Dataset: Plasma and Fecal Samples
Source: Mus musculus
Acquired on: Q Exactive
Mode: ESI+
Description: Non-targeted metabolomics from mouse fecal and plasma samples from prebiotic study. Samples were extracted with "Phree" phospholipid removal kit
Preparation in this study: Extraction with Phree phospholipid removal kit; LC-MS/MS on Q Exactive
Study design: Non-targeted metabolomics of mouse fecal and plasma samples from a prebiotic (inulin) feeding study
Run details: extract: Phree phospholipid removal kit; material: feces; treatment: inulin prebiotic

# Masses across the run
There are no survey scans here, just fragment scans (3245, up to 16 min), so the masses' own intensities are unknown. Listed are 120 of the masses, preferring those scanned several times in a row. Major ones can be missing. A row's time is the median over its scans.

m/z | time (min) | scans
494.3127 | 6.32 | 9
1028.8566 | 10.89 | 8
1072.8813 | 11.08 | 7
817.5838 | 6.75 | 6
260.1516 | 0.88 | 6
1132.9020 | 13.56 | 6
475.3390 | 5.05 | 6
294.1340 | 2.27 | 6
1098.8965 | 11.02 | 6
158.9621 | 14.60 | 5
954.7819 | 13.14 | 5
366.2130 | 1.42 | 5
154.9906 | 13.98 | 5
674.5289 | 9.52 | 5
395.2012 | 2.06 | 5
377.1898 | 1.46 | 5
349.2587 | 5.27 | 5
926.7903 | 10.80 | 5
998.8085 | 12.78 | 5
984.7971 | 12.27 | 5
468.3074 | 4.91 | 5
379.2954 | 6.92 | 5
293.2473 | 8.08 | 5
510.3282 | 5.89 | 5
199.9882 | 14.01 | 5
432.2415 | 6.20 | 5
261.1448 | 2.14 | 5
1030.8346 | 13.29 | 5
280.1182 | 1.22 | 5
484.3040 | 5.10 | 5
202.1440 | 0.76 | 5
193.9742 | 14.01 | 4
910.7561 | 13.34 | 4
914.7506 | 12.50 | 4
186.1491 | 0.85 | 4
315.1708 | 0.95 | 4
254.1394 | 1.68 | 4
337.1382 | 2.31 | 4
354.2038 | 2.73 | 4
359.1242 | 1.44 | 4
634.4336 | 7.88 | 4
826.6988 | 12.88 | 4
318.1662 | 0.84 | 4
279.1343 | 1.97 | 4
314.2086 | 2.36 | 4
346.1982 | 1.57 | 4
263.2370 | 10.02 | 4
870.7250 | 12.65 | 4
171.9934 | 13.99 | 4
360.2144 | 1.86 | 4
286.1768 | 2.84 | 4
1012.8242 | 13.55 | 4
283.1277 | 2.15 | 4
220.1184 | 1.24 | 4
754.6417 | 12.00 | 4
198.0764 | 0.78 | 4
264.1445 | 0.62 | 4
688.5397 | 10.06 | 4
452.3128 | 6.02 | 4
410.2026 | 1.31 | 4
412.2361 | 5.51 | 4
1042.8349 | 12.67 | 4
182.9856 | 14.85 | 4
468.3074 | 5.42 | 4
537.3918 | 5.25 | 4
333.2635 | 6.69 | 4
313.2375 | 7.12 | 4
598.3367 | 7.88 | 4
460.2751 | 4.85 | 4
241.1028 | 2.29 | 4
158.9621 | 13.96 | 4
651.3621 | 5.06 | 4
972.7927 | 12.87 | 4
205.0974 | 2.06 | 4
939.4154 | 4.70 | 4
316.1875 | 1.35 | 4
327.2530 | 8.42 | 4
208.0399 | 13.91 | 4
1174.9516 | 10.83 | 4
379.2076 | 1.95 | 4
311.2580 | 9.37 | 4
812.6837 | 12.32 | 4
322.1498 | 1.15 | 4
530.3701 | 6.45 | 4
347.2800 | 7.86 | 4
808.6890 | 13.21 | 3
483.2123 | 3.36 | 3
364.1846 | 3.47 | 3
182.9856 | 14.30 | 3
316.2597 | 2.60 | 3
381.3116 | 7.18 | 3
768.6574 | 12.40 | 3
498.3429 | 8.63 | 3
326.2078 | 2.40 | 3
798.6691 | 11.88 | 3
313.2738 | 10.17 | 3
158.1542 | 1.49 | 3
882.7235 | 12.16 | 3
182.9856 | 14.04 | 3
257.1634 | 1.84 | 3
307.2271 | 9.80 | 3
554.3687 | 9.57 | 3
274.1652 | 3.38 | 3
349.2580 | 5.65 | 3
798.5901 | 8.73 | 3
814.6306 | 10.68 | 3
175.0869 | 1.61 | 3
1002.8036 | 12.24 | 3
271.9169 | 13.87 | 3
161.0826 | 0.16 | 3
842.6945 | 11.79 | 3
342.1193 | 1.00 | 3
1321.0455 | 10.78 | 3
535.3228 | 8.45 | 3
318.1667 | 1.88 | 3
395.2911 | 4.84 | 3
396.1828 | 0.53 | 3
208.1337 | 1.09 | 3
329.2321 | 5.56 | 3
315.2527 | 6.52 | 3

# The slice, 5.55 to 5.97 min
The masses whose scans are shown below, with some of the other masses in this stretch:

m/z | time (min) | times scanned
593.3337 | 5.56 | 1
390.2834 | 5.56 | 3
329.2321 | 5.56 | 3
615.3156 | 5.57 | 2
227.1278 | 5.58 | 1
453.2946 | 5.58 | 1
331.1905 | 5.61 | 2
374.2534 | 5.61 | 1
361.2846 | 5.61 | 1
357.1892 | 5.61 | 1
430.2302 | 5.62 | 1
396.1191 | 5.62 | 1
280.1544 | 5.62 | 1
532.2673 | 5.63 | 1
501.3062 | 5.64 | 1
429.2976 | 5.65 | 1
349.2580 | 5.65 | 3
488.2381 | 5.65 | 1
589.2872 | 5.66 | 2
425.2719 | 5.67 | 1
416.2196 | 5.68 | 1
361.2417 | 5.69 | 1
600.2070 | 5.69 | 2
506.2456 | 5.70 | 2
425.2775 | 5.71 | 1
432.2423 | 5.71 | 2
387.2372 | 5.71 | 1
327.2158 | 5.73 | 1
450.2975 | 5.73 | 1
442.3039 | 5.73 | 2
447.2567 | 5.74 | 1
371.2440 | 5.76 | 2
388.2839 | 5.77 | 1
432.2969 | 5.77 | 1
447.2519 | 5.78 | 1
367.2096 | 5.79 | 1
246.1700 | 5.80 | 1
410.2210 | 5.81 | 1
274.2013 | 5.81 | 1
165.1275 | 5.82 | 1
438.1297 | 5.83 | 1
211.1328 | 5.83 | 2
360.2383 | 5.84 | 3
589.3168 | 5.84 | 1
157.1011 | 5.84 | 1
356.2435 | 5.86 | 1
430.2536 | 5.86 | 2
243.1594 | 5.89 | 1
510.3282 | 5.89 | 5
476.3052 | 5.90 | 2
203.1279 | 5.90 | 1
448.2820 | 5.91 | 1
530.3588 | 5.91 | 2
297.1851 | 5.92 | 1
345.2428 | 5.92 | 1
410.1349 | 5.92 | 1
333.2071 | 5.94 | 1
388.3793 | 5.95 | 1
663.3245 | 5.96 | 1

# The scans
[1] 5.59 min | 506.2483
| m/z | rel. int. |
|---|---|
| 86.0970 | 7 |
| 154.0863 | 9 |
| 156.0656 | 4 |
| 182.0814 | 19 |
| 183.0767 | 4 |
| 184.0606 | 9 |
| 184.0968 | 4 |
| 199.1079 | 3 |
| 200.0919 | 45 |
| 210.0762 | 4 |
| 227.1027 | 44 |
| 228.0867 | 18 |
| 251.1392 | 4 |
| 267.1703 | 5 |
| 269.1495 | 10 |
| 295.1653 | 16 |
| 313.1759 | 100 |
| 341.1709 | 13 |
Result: Tentative composition C25H36N3O8+. Another ion of the same compound would help confirm this.
Peaks: 341.1709 C16H25N2O6+ (C9H11NO2 lost); 313.1759 C15H25N2O5+ (C10H11NO3 lost); 295.1653 C15H23N2O4+; 269.1495 C13H21N2O4+; 267.1703 C14H23N2O3+; 251.1392 C13H19N2O3+; 228.0867 C10H14NO5+; 227.1027 C10H15N2O4+; 200.0919 C9H14NO4+; 184.0968 C9H14NO3+; 184.0606 C8H10NO4+; 183.0767 C8H11N2O3+; 182.0814 C9H12NO3+; 154.0863 C8H12NO2+; 86.0970 C5H12N+

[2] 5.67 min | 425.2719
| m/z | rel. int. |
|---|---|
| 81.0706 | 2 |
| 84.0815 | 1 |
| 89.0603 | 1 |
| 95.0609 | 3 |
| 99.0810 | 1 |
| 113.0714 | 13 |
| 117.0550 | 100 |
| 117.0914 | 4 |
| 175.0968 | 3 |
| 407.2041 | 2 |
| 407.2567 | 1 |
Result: Small ions: 117.0550 C5H9O3+, 113.0714 C5H9N2O+. Candidate ion formulas, none certain: C16H37N6O7+, score 0.16. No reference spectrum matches.

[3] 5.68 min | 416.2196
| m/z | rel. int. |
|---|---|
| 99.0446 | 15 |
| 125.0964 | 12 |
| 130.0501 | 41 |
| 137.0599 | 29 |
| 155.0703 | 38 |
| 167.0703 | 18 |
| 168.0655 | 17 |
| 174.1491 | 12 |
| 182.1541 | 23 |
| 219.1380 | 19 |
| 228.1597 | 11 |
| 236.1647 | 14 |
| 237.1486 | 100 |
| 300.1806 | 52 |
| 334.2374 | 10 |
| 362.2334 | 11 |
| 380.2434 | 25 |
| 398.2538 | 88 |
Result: Neutral losses: HCl to 380.2434. Small ions: 130.0501 C5H8NO3+, 125.0964 C8H13O+, 99.0446 C5H7O2+. No confident formula. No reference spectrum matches.

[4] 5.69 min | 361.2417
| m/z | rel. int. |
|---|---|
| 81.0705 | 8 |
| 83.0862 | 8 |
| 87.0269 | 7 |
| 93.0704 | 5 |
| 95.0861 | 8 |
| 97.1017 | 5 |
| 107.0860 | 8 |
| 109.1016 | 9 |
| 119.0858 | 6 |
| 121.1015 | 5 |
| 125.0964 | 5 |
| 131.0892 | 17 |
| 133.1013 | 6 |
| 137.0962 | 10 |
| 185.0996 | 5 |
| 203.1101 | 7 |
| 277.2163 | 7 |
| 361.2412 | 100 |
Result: Small ions: 133.1013 C10H13+, 125.0964 C8H13O+, 121.1015 C9H13+, 119.0858 C9H11+, 109.1016 C8H13+, 107.0860 C8H11+, 97.1017 C7H13+, 95.0861 C7H11+, 93.0704 C7H9+, 83.0862 C6H11+, 81.0705 C6H9+. Candidate ion formulas, none certain: C19H37O4S+, score 0.31. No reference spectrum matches.

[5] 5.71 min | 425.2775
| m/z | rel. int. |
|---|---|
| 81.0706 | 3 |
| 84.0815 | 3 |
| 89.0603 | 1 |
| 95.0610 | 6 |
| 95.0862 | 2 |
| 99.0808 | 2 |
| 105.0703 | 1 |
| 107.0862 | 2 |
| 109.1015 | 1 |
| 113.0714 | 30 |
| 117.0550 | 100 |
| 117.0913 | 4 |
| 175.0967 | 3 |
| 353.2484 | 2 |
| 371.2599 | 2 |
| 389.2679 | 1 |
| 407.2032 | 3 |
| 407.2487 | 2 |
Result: Likely formula C20H40O9 ([M+H]+, ion C20H41O9+).
Peaks: 117.0550 C5H9O3+

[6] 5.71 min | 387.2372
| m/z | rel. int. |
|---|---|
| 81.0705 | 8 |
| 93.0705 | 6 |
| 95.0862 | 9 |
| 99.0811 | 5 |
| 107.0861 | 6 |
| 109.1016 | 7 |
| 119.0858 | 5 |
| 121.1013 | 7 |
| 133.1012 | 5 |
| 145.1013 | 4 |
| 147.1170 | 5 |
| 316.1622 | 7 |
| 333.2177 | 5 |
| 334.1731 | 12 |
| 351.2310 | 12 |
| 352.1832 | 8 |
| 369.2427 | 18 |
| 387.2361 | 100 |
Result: Small ions: 147.1170 C11H15+, 145.1013 C11H13+, 133.1012 C10H13+, 121.1013 C9H13+, 119.0858 C9H11+, 109.1016 C8H13+, 107.0861 C8H11+, 99.0811 C6H11O+, 95.0862 C7H11+, 93.0705 C7H9+, 81.0705 C6H9+. No confident formula. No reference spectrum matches.

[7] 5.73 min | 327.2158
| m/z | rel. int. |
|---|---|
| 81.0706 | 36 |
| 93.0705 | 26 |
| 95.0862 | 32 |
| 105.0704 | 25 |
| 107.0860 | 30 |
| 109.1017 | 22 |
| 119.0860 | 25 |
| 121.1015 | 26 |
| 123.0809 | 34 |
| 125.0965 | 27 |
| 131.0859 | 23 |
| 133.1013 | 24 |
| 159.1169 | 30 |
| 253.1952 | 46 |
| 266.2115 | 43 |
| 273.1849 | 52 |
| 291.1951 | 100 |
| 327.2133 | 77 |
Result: Neutral losses: 2 H2O to 291.1951, 3 H2O to 273.1849. Small ions: 159.1169 C12H15+, 133.1013 C10H13+, 131.0859 C10H11+, 125.0965 C8H13O+, 123.0809 C8H11O+, 121.1015 C9H13+, 119.0860 C9H11+, 109.1017 C8H13+, 107.0860 C8H11+, 105.0704 C8H9+, 95.0862 C7H11+, 93.0705 C7H9+, 81.0706 C6H9+. No confident formula. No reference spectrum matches.

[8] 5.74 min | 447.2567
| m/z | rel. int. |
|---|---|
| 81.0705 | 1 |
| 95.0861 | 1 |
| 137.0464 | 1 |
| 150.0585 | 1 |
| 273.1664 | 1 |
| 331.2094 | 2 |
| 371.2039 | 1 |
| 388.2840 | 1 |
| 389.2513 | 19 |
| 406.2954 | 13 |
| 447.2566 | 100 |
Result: Tentative composition C20H40NaO9+. Another ion of the same compound would help confirm this.
Peaks: 447.2566 C20H40NaO9+ precursor; 389.2513 C18H38NaO7+ (C2H2O2 lost); 331.2094 C15H32NaO6+ (C5H8O3 lost)

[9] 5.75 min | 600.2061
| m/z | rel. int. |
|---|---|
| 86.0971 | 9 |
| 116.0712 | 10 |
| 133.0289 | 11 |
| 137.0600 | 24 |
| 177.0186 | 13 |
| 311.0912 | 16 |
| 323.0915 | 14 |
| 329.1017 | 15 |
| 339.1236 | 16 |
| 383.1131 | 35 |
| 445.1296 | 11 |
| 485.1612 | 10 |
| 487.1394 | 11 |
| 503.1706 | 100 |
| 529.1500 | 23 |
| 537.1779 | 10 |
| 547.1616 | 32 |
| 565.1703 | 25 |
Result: Tentative composition C30H34NO12+. A better scan would help confirm this.
Peaks: 565.1703 C30H29O11+ (H2O + NH3 lost); 547.1616 C30H27O10+ (2 H2O + NH3 lost); 537.1779 C29H29O10+ (CH5NO2 lost); 529.1500 C30H25O9+; 503.1706 C29H27O8+; 487.1394 C28H23O8+; 485.1612 C29H25O7+; 383.1131 C21H19O7+; 339.1236 C20H19O5+; 329.1017 C18H17O6+; 323.0915 C19H15O5+; 311.0912 C18H15O5+; 177.0186 C9H5O4+; 137.0600 C8H9O2+; 133.0289 C8H5O2+

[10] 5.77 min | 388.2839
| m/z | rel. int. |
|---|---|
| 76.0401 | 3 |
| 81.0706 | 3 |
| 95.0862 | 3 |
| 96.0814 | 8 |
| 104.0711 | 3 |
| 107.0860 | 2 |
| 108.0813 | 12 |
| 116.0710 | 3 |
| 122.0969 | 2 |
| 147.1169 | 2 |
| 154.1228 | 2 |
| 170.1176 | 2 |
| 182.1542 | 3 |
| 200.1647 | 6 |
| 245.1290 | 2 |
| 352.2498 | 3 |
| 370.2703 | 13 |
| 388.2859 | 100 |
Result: Small ions: 147.1169 C11H15+, 122.0969 C8H12N+, 116.0710 C5H10NO2+, 108.0813 C7H10N+, 107.0860 C8H11+, 104.0711 C4H10NO2+, 96.0814 C6H10N+, 95.0862 C7H11+, 81.0706 C6H9+, 76.0401 C2H6NO2+. No confident formula. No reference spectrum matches.

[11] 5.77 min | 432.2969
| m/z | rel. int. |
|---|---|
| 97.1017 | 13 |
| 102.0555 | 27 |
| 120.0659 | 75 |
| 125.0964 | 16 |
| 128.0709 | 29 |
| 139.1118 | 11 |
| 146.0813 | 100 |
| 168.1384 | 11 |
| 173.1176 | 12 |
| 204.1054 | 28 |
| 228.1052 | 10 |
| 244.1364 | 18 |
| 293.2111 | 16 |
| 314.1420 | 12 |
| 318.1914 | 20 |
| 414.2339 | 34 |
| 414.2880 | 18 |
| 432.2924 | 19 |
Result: Likely formula C22H41NO7 ([M+H]+, ion C22H42NO7+).
Peaks: 432.2924 C22H42NO7+ precursor; 414.2880 C22H40NO6+ (H2O lost); 318.1914 C15H28NO6+ (C7H14O lost); 173.1176 C9H17O3+; 168.1384 C10H18NO+; 146.0813 C6H12NO3+; 139.1118 C9H15O+; 128.0709 C6H10NO2+; 125.0964 C8H13O+; 120.0659 C4H10NO3+; 102.0555 C4H8NO2+; 97.1017 C7H13+

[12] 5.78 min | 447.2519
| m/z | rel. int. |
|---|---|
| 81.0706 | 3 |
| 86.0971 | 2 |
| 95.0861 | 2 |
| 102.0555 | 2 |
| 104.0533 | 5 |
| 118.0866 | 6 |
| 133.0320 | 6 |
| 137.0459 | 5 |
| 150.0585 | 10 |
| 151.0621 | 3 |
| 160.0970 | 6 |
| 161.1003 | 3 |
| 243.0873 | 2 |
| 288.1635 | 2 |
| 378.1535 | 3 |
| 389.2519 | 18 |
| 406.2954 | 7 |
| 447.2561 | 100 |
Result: Small ions: 118.0866 C5H12NO2+, 102.0555 C4H8NO2+, 95.0861 C7H11+, 86.0971 C5H12N+, 81.0706 C6H9+. No confident formula. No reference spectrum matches.

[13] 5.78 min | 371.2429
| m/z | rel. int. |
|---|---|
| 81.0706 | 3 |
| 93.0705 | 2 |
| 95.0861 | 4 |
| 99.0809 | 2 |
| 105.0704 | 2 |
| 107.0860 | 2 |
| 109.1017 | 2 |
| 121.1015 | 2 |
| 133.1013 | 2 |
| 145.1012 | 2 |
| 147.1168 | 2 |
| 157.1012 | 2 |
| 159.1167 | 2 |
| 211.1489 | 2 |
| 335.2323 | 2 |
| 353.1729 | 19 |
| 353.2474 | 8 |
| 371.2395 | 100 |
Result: Tentative composition C18H36NaO6+. Another ion of the same compound would help confirm this.

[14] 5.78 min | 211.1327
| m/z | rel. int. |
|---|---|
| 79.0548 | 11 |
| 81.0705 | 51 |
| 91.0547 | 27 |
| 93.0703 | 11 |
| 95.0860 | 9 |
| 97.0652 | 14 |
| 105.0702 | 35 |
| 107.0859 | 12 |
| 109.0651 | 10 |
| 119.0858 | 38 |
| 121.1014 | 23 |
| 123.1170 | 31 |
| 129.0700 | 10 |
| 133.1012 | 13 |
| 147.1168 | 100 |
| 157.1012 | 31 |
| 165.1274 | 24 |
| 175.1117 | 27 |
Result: A weak lead: FA 12:2;O2, C12H20O4, [M+H-H2O]+.
Peaks: 175.1117 C12H15O+ (2 H2O lost); 165.1274 C11H17O+ (CH2O2 lost); 157.1012 C12H13+ (3 H2O lost); 147.1168 C11H15+ (CH2O2 + H2O lost); 133.1012 C10H13+ (C2H6O3 lost); 129.0700 C10H9+; 123.1170 C9H15+ (C3H4O3 lost); 121.1014 C9H13+ (C3H6O3 lost); 119.0858 C9H11+ (C3H8O3 lost); 109.0651 C7H9O+ (C5H10O2 lost); 107.0859 C8H11+ (C4H8O3 lost); 105.0702 C8H9+ (C4H10O3 lost); 97.0652 C6H9O+ (C6H10O2 lost); 95.0860 C7H11+ (C5H8O3 lost); 93.0703 C7H9+ (C5H10O3 lost); 91.0547 C7H7+ (C5H12O3 lost); 81.0705 C6H9+ (C6H10O3 lost); 79.0548 C6H7+ (C6H12O3 lost)

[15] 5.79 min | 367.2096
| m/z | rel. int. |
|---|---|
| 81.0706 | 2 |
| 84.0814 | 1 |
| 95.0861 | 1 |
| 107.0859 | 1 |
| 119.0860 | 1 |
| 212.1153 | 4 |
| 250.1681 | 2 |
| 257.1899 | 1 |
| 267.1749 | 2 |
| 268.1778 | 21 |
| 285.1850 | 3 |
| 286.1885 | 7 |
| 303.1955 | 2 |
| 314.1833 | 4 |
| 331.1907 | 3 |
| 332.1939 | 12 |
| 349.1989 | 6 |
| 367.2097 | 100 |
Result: Neutral losses: H2O to 349.1989. Small ions: 119.0860 C9H11+, 107.0859 C8H11+, 95.0861 C7H11+, 84.0814 C5H10N+, 81.0706 C6H9+. No confident formula. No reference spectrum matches.

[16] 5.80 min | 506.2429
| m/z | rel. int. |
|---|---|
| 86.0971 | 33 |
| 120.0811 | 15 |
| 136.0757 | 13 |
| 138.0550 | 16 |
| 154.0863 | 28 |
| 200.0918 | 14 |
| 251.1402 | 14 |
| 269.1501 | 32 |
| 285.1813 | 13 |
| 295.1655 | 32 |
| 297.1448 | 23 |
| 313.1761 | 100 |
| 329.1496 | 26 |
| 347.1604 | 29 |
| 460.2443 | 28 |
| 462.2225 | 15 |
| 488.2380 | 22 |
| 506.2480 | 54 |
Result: Small ions: 120.0811 C8H10N+, 86.0971 C5H12N+. No confident formula. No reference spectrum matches.

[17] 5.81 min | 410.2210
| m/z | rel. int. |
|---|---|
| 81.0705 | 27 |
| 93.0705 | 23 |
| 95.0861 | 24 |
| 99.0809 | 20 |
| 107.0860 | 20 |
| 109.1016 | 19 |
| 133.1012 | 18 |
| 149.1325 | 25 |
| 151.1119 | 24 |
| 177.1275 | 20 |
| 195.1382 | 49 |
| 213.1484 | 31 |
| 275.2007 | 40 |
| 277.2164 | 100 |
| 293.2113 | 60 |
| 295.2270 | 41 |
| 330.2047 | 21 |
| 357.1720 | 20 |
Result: Small ions: 149.1325 C11H17+, 133.1012 C10H13+, 109.1016 C8H13+, 107.0860 C8H11+, 99.0809 C6H11O+, 95.0861 C7H11+, 93.0705 C7H9+, 81.0705 C6H9+. Candidate ion formulas, none certain: C21H33ClN3O3+, score 0.09. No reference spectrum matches.

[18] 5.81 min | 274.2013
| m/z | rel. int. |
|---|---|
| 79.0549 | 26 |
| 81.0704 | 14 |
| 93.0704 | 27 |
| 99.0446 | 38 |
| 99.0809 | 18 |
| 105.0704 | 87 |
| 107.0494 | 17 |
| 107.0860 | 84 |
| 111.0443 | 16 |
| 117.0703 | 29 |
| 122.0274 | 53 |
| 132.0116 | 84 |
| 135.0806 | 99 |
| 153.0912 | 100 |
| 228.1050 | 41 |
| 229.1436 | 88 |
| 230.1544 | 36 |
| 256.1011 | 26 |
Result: Tentative composition C14H28NO4+. A better scan would help confirm this.
Peaks: 229.1436 C12H21O4+ (C2H7N lost); 135.0806 C9H11O+; 117.0703 C9H9+; 111.0443 C6H7O2+; 107.0860 C8H11+; 107.0494 C7H7O+; 105.0704 C8H9+; 99.0809 C6H11O+ (C8H17NO3 lost); 99.0446 C5H7O2+ (C9H21NO2 lost); 93.0704 C7H9+; 81.0704 C6H9+ (C8H19NO4 lost); 79.0549 C6H7+

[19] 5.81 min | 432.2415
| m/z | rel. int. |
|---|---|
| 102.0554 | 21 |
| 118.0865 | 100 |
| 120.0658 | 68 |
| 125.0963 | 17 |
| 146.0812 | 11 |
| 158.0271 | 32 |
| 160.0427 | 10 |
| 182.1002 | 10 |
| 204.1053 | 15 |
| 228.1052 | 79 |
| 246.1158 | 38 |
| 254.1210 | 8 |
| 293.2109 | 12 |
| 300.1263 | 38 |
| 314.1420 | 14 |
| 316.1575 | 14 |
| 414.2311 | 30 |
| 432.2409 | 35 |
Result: Tentative composition C21H38NO6S+. A better scan would help confirm this.
Peaks: 432.2409 C21H38NO6S+ precursor; 414.2311 C21H36NO5S+ (H2O lost); 316.1575 C15H26NO4S+ (C6H12O2 lost); 314.1420 C15H24NO4S+ (C6H14O2 lost); 300.1263 C14H22NO4S+ (C7H16O2 lost); 293.2109 C18H29O3+ (C3H9NO3S lost); 254.1210 C13H20NO2S+ (C8H18O4 lost); 246.1158 C11H20NO3S+ (C10H18O3 lost); 228.1052 C11H18NO2S+; 204.1053 C9H18NO2S+; 182.1002 C10H16NS+; 160.0427 C6H10NO2S+; 158.0271 C6H8NO2S+; 146.0812 C6H12NO3+; 125.0963 C8H13O+; 120.0658 C4H10NO3+; 118.0865 C5H12NO2+; 102.0554 C4H8NO2+

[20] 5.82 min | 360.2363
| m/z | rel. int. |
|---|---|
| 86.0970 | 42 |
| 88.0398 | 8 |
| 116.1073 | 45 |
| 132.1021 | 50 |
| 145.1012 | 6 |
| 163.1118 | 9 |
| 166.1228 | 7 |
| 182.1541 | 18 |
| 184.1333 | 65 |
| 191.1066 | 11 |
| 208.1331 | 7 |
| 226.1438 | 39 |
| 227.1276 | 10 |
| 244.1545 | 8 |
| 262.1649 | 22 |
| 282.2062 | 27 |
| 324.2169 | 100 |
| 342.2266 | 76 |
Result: Tentative composition C18H34NO6+. A better scan would help confirm this.
Peaks: 342.2266 C18H32NO5+ (H2O lost); 324.2169 C18H30NO4+ (2 H2O lost); 282.2062 C16H28NO3+ (C2H6O3 lost); 262.1649 C12H24NO5+ (C6H10O lost); 244.1545 C12H22NO4+ (C6H12O2 lost); 227.1276 C12H19O4+ (C6H15NO2 lost); 226.1438 C12H20NO3+ (C6H14O3 lost); 191.1066 C12H15O2+; 184.1333 C10H18NO2+ (C8H16O4 lost); 182.1541 C11H20NO+ (C7H14O5 lost); 166.1228 C10H16NO+ (C8H18O5 lost); 163.1118 C11H15O+; 145.1012 C11H13+; 132.1021 C6H14NO2+; 116.1073 C6H14NO+; 88.0398 C3H6NO2+; 86.0970 C5H12N+

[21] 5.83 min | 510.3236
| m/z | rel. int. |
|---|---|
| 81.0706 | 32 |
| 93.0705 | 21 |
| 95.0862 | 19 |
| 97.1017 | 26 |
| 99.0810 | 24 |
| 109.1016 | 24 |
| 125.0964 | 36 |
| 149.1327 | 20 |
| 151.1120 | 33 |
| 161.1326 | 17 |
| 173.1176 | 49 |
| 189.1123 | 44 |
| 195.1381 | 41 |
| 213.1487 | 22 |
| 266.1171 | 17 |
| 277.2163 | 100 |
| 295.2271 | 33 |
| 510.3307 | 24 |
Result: Small ions: 173.1176 C9H17O3+, 161.1326 C12H17+, 151.1120 C10H15O+, 149.1327 C11H17+, 125.0964 C8H13O+, 109.1016 C8H13+, 99.0810 C6H11O+, 97.1017 C7H13+, 95.0862 C7H11+, 93.0705 C7H9+, 81.0706 C6H9+. Candidate ion formulas, none certain: C31H44NO5+, score 0.24. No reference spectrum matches.

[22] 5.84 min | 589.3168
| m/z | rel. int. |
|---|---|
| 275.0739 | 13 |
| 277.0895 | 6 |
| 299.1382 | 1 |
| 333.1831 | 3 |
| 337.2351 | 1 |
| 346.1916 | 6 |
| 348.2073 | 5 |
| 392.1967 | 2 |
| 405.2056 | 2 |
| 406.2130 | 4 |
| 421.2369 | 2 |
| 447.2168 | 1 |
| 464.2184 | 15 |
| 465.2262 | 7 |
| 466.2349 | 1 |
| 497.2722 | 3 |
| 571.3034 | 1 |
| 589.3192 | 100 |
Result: No confident formula. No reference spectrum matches.

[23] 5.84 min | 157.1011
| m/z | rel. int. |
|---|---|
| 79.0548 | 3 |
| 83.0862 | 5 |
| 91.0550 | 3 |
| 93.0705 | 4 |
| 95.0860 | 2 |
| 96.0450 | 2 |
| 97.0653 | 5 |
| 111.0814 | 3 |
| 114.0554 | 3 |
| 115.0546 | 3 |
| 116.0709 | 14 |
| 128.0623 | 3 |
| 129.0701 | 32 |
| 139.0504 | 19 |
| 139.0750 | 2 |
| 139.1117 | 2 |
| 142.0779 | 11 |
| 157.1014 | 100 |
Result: The ion is C12H13+. Possibly formed in the source.
Peaks: 157.1014 C12H13+ precursor; 142.0779 C11H10+•; 129.0701 C10H9+ (C2H4 lost); 115.0546 C9H7+ (C3H6 lost); 93.0705 C7H9+ (C5H4 lost); 91.0550 C7H7+ (C5H6 lost); 79.0548 C6H7+ (C6H6 lost)

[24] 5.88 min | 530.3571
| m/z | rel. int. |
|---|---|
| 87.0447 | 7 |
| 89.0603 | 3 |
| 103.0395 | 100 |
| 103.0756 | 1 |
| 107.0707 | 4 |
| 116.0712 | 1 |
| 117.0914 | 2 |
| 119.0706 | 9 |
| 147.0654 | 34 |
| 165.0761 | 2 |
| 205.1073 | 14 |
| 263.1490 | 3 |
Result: Small ions: 119.0706 C5H11O3+, 103.0395 C4H7O3+, 87.0447 C4H7O2+. Candidate ion formulas, none certain: C26H54NNaO6P+, score 0.08. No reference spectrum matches.

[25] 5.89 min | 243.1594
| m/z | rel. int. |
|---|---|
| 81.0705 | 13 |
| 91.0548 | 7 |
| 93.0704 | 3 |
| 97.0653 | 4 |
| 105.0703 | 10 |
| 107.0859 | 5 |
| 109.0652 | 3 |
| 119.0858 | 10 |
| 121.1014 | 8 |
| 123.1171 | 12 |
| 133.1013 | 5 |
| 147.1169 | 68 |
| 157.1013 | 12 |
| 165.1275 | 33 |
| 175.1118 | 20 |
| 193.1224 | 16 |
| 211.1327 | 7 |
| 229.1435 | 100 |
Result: A weak lead: FA 12:2;O2 methyl ester, C13H22O4, [M+H]+.
Peaks: 229.1435 C12H21O4+ (CH2 lost); 211.1327 C12H19O3+ (CH4O lost); 193.1224 C12H17O2+; 175.1118 C12H15O+; 165.1275 C11H17O+ (C2H6O3 lost); 157.1013 C12H13+; 147.1169 C11H15+; 133.1013 C10H13+; 123.1171 C9H15+ (C4H8O4 lost); 121.1014 C9H13+ (C4H10O4 lost); 119.0858 C9H11+; 107.0859 C8H11+ (C5H12O4 lost); 105.0703 C8H9+; 97.0653 C6H9O+ (C7H14O3 lost); 91.0548 C7H7+; 81.0705 C6H9+ (C7H14O4 lost)

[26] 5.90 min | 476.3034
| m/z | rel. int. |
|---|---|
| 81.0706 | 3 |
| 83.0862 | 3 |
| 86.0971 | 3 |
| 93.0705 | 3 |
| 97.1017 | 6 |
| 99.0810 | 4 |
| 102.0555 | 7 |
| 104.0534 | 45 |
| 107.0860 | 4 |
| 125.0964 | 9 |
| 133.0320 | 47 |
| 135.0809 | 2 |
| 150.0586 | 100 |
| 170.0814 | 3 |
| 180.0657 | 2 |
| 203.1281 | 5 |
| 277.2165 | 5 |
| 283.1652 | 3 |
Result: Candidate ion formulas, none certain: C24H46NO6S+, score 0.73. If C24H46NO6S+: assigned ions: 277.2165 C18H29O2+, 203.1281 C10H19O4+, 150.0586 C5H12NO2S+, 133.0320 C5H9O2S+, 125.0964 C8H13O+, 104.0534 C4H10NS+, 102.0555 C4H8NO2+, 97.1017 C7H13+. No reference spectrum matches.

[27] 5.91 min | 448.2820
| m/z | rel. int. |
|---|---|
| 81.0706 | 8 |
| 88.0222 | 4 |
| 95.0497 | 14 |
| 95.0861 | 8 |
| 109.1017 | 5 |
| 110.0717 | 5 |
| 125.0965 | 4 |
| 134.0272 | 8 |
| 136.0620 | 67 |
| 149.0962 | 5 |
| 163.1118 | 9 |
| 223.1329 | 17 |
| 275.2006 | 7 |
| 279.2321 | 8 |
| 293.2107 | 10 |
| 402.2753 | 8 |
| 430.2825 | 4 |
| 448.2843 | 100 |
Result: Small ions: 136.0620 C5H6N5+, 125.0965 C8H13O+, 109.1017 C8H13+, 95.0861 C7H11+, 95.0497 C6H7O+, 81.0706 C6H9+. No confident formula. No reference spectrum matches.

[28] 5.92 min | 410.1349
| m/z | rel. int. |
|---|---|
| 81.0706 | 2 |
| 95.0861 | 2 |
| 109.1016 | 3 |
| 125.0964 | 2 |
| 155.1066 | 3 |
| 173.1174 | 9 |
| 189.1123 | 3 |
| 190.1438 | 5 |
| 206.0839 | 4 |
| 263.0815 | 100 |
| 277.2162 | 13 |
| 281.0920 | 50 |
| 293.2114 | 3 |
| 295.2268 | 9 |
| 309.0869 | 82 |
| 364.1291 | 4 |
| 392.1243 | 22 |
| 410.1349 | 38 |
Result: Likely formula C21H19N3O6 ([M+H]+, ion C21H20N3O6+).
Peaks: 410.1349 C21H20N3O6+ precursor; 392.1243 C21H18N3O5+ (H2O lost); 309.0869 C17H13N2O4+ (C4H7NO2 lost); 281.0920 C16H13N2O3+ (C5H7NO3 lost); 263.0815 C16H11N2O2+ (C5H9NO4 lost)
Structure candidates for C21H19N3O6 [M+H]+, most likely first: 15% CC(O)C(NC(=O)c1cc2c([nH]c3ccccc32)c(-c2ccc(CO)o2)n1)C(=O)O (in silico); 85% not listed

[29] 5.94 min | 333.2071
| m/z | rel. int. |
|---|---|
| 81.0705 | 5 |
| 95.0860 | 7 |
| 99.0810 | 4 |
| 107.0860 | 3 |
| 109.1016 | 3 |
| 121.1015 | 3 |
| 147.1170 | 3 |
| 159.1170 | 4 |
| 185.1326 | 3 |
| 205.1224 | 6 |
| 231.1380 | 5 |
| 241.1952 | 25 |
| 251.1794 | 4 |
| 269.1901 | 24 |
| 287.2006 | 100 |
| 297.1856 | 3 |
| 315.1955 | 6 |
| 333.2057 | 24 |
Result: Likely formula C20H28O4 ([M+H]+, ion C20H29O4+).
Peaks: 333.2057 C20H29O4+ precursor; 315.1955 C20H27O3+ (H2O lost); 287.2006 C19H27O2+ (CH2O2 lost); 269.1901 C19H25O+ (CH2O2 + H2O lost); 251.1794 C19H23+; 241.1952 C18H25+ (C2H4O4 lost); 231.1380 C15H19O2+ (C5H10O2 lost); 205.1224 C13H17O2+ (C7H12O2 lost); 159.1170 C12H15+ (C8H14O4 lost); 95.0860 C7H11+; 81.0705 C6H9+
Structure candidates for C20H28O4 [M+H]+, most likely first: 12% pinusolidic acid, C=C1CCC2C(C)(C(=O)O)CCCC2(C)C1CCC1=CCOC1=O; 88% not listed

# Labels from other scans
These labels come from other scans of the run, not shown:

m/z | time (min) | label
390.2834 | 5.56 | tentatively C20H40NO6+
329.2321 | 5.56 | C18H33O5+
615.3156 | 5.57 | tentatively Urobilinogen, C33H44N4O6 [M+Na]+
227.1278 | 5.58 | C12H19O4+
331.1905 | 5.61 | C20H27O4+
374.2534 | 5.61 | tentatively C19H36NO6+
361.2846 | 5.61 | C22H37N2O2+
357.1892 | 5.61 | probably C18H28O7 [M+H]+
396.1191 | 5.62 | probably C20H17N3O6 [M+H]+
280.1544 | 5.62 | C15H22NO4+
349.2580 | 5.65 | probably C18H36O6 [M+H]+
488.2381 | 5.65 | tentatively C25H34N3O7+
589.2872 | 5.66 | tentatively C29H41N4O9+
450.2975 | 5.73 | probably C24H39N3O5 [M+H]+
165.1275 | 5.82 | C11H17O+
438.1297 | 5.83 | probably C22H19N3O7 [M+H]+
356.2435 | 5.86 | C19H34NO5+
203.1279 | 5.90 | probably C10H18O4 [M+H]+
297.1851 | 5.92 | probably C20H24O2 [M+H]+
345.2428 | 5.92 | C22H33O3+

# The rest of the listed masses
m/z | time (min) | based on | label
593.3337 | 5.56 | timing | probably [M+H]+ of the molecule that gives 615.3156 (tentatively Urobilinogen)
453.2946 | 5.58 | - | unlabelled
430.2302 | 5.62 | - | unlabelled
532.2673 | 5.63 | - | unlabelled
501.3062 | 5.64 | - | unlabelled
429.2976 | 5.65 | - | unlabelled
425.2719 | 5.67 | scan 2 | unlabelled
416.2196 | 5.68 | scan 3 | unlabelled
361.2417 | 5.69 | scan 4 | unlabelled
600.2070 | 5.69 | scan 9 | tentatively C30H34NO12+
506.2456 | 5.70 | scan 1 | tentatively C25H36N3O8+
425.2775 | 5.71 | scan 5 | probably C20H40O9 [M+H]+
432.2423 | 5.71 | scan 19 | tentatively C21H38NO6S+
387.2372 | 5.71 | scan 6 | unlabelled
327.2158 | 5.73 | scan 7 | unlabelled
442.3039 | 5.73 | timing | probably [M+NH4]+ of the molecule that gives 425.2775 (C20H40O9)
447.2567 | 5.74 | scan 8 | tentatively C20H40NaO9+
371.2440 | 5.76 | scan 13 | tentatively C18H36NaO6+
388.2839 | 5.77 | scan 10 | unlabelled
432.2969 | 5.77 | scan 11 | probably C22H41NO7 [M+H]+
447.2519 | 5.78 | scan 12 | unlabelled
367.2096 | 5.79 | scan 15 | unlabelled
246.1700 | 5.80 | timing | probably [M+NH4]+ of the molecule that gives 211.1328 (tentatively FA 12:2;O2)
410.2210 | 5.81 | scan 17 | unlabelled
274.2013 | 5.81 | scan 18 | tentatively C14H28NO4+
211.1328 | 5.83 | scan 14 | tentatively FA 12:2;O2, C12H20O4 [M+H-H2O]+
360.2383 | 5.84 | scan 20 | tentatively C18H34NO6+
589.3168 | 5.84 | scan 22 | unlabelled
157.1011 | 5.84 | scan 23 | C12H13+
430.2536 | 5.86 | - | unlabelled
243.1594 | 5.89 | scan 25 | tentatively FA 12:2;O2 methyl ester, C13H22O4 [M+H]+
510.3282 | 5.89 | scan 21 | unlabelled
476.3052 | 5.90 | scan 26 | unlabelled
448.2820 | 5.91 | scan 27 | unlabelled
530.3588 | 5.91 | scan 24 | unlabelled
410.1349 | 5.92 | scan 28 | probably C21H19N3O6 [M+H]+
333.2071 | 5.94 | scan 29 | probably C20H28O4 [M+H]+
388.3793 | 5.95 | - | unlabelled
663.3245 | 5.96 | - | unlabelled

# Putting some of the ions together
- At 5.57 min, 2 masses probably come from one molecule, tentatively Urobilinogen (C33H44N4O6): 615.3156 [M+Na]+ and 593.3337 [M+H]+.
- At 5.71 min, 2 masses probably come from one molecule, C20H40O9: 425.2775 [M+H]+ and 442.3039 [M+NH4]+.
- At 5.83 min, 2 masses probably come from one molecule, tentatively FA 12:2;O2 (C12H20O4): 211.1328 [M+H-H2O]+ and 246.1700 [M+NH4]+.